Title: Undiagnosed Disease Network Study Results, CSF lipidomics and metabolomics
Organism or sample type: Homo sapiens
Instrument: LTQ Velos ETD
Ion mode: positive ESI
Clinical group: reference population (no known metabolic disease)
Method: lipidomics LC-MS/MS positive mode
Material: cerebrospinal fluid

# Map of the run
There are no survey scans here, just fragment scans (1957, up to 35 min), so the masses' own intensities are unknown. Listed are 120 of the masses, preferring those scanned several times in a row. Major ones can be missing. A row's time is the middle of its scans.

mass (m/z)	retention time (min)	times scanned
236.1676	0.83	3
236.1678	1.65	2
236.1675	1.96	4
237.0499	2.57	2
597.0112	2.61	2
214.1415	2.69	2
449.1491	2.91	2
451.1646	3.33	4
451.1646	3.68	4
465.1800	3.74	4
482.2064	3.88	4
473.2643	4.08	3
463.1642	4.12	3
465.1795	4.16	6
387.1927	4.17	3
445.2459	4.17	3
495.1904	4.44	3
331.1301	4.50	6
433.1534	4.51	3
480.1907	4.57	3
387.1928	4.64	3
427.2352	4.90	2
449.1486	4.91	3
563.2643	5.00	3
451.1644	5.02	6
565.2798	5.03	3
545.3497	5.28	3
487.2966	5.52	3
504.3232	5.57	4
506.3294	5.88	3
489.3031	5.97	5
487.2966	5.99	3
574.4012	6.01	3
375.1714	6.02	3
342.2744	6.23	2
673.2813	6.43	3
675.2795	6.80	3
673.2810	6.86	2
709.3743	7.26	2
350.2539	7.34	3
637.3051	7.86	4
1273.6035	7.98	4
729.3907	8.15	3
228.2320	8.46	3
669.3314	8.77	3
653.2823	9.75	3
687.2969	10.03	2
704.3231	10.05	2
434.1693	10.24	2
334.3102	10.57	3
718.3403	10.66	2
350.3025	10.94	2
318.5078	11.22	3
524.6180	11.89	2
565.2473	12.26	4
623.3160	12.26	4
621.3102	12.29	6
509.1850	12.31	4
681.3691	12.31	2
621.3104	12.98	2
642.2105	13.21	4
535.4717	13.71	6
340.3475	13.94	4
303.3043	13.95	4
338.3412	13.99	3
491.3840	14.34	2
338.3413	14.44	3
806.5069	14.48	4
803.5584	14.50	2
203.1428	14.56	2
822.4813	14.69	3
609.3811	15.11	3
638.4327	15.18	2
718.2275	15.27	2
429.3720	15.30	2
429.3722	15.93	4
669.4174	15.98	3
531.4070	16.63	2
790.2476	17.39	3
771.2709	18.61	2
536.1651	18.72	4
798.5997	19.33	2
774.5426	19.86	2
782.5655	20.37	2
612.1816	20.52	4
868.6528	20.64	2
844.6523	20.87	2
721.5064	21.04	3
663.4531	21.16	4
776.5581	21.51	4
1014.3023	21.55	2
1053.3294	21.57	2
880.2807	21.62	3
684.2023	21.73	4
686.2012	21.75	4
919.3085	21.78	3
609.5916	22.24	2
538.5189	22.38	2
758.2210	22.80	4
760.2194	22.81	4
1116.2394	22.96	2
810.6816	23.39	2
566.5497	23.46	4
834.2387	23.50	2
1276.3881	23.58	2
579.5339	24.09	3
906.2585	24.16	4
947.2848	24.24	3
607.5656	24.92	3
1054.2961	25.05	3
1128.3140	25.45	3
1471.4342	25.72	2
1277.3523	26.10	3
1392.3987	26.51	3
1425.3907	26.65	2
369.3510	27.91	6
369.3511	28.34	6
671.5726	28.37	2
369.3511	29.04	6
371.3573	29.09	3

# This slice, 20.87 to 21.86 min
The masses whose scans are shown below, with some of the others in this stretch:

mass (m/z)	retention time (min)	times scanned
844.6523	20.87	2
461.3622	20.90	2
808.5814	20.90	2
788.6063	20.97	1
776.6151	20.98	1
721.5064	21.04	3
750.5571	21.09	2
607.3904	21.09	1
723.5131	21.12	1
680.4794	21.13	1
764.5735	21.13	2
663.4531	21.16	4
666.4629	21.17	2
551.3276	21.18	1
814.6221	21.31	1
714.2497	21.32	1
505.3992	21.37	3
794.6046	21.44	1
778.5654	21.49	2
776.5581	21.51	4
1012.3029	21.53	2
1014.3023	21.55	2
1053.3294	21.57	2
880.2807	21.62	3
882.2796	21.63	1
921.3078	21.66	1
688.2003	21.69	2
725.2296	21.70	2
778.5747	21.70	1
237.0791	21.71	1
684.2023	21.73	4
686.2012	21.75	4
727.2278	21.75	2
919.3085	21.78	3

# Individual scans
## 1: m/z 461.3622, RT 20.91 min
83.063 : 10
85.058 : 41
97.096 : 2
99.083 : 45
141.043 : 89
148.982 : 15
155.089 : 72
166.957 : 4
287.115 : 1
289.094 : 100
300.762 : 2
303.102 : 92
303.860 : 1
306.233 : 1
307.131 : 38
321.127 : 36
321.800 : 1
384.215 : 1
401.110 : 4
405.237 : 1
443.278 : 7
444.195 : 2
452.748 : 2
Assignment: The ion is C29H49O4+. This scan alone may not settle the call. Some main peaks are unassigned, so the spectrum may be mixed.

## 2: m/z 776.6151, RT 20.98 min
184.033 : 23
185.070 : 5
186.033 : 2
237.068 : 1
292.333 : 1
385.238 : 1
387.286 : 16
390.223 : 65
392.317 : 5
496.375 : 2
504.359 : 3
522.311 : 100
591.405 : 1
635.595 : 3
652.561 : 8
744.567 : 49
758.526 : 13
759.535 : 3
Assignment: Ion formula probably C43H87NO8P+.

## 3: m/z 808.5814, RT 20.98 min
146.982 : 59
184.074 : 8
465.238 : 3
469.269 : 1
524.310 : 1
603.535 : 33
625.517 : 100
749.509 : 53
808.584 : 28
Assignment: Ion formula probably C44H84NNaO8P+. Class: Glycerophospholipids.
Assigned peaks:
146.982 C2H5NaO4P+
749.509 C41H75NaO8P+ (loss of C3H9N)
808.584 precursor

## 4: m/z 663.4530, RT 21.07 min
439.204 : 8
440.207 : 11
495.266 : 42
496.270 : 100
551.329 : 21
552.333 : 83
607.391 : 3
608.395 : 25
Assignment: [M+H]+ of C42H63O4P; best candidate, uncertain: Tris(2,4-di-tert-butylphenyl)phosphate, CC(C)(C)c1ccc(OP(=O)(Oc2ccc(C(C)(C)C)cc2C(C)(C)C)Oc2ccc(C(C)(C)C)cc2C(C)(C)C)c(C(C)(C)C)c1.

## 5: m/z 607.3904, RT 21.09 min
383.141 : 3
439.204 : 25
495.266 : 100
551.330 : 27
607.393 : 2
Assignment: Ion C38H56O4P+, likely [M+H]+ of C38H55O4P; structure open. Class: Organic phosphoric acids and derivatives.
Possible structures for C38H55O4P [M+H]+ (probability):
CC(C)(C)c1ccc(OP(=O)(Oc2ccc(C(C)(C)C)cc2C(C)(C)C)Oc2ccc(C(C)(C)C)cc2C(C)(C)C)cc1 (in silico) (0.16)
(2-tert-butylphenyl) bis(2,4-ditert-butylphenyl) phosphate, CC(C)(C)c1ccc(OP(=O)(Oc2ccccc2C(C)(C)C)Oc2ccc(C(C)(C)C)cc2C(C)(C)C)c(C(C)(C)C)c1 (0.04)
other (0.80)
Assigned peaks:
439.204 C26H32O4P+ (loss of C12H24)
495.266 C30H40O4P+ (loss of C8H16)
551.330 C34H48O4P+ (loss of C4H8)
607.393 precursor

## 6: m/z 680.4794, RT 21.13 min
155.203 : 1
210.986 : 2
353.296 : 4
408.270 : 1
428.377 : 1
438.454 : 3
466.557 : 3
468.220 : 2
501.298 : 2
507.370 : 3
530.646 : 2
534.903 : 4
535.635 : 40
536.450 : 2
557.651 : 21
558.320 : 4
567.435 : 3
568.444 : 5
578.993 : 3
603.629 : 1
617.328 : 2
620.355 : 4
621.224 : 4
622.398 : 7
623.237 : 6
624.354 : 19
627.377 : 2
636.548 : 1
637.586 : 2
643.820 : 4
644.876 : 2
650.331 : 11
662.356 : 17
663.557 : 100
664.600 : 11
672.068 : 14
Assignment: Ion formula probably C42H67NO4P+. Another ion of the same compound would help confirm this. Some main peaks are unassigned, so the spectrum may be mixed.

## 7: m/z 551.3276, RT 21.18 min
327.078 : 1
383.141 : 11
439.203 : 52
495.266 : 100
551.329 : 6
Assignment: Ion C34H48O4P+, likely [M+H]+ of C34H47O4P; structure open.
Possible structures for C34H47O4P [M+H]+ (probability):
bis(2,4-ditert-butylphenyl) phenyl phosphate, CC(C)(C)c1ccc(OP(=O)(Oc2ccccc2)Oc2ccc(C(C)(C)C)cc2C(C)(C)C)c(C(C)(C)C)c1 (0.28)
CC(C)(C)c1ccc(OP(=O)(Oc2ccc(C(C)(C)C)cc2)Oc2ccc(C(C)(C)C)cc2C(C)(C)C)cc1 (in silico) (0.03)
other (0.69)
Assigned peaks:
383.141 C22H24O4P+ (loss of C12H24)
439.203 C26H32O4P+ (loss of C8H16)
495.266 C30H40O4P+ (loss of C4H8)
551.329 precursor

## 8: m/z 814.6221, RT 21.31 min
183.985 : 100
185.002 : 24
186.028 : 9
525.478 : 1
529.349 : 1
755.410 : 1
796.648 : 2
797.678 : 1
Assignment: Ion formula probably C46H87NO8P+. The selected precursor is its M+2 isotope peak.

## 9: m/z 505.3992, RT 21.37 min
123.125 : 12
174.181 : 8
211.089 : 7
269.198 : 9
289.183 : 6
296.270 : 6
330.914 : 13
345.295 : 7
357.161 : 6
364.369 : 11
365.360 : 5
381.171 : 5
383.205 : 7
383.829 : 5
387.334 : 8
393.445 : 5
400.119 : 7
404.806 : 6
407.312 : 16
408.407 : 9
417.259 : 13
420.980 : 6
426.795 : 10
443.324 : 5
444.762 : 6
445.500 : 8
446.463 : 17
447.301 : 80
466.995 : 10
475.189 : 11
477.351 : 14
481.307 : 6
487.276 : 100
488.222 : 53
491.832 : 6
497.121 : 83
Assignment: Ion formula probably C30H53N2O4+. This scan alone may not settle the call.

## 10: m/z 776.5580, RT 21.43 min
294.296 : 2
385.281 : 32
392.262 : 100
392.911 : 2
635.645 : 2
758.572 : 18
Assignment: Ion formula probably C45H79NO7P+. This scan alone may not settle the call.

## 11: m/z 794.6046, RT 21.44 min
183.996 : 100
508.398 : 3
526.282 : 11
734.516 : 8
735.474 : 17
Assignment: Ion formula probably C46H85NO7P+.

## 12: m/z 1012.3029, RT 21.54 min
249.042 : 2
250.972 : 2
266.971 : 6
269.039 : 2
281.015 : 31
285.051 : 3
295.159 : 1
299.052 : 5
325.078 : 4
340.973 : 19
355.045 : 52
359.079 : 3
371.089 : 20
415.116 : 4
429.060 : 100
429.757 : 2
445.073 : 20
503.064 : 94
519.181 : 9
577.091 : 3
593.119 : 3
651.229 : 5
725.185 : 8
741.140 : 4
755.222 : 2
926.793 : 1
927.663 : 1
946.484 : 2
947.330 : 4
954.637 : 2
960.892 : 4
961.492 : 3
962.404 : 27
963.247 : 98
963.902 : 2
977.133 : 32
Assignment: Reads as siloxane background ion. This scan alone may not settle the call.

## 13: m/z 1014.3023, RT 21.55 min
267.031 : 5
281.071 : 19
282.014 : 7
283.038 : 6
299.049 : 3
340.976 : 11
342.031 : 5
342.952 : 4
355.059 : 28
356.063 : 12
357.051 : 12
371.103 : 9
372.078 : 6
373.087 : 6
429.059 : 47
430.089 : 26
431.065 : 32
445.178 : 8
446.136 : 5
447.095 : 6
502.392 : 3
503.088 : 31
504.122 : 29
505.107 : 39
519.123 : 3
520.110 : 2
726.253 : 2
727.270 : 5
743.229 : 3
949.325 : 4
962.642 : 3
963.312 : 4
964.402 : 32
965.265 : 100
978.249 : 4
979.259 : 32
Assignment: Reads as siloxane background ion. This scan alone may not settle the call.

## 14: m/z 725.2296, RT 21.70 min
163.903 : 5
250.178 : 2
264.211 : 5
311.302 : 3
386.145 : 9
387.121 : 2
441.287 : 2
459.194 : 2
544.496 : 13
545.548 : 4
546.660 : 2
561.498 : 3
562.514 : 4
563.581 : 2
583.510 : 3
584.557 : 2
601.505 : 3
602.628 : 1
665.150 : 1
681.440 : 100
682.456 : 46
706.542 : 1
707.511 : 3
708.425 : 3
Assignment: Ion formula probably C33H41O18+. This scan alone may not settle the call. Some main peaks are unassigned, so the spectrum may be mixed.

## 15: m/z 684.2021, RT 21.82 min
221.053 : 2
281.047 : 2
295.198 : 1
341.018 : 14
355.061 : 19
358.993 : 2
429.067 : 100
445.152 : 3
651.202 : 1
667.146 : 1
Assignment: Reads as siloxane background ion. This scan alone may not settle the call.

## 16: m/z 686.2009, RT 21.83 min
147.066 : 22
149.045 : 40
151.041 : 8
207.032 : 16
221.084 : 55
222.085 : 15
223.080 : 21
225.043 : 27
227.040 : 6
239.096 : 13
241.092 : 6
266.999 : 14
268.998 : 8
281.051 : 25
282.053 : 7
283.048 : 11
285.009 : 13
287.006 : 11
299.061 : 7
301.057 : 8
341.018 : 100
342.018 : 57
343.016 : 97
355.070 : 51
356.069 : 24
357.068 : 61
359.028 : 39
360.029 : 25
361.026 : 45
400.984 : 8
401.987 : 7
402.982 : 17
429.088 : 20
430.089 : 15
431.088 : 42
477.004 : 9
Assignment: Fragments with one fitting formula: 149.045 C5H9O5+, 147.066 C6H11O4+. No formula scored well. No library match.

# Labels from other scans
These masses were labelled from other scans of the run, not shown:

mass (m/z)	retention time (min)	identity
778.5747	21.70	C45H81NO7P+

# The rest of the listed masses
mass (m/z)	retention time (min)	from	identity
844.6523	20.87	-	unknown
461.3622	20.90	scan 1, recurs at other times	probably C29H49O4+ (the spectrum may be mixed) (perhaps background, or a peak's tail)
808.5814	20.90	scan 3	tentatively C44H84NNaO8P+
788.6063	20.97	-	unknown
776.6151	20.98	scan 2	tentatively C43H87NO8P+
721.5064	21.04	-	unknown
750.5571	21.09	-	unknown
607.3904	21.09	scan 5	probably C38H55O4P [M+H]+
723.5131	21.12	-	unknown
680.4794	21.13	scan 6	tentatively C42H67NO4P+ (the spectrum may be mixed)
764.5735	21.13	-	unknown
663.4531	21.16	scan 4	tentatively Tris(2,4-di-tert-butylphenyl)phosphate, C42H63O4P [M+H]+, usually a lab contaminant
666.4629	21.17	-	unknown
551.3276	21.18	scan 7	probably C34H47O4P [M+H]+
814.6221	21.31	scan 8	perhaps an isotope peak of C46H87NO8P+
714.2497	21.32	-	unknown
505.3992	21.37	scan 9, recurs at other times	tentatively C30H53N2O4+ (perhaps background, or a peak's tail)
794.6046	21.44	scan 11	tentatively C46H85NO7P+
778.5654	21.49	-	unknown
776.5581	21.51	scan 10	tentatively C45H79NO7P+
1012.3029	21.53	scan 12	probably a siloxane background ion
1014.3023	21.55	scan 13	probably a siloxane background ion
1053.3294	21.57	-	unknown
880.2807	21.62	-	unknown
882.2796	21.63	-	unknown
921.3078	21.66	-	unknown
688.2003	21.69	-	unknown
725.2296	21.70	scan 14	tentatively C33H41O18+ (the spectrum may be mixed)
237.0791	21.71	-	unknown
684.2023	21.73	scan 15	probably a siloxane background ion
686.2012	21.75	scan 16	unknown
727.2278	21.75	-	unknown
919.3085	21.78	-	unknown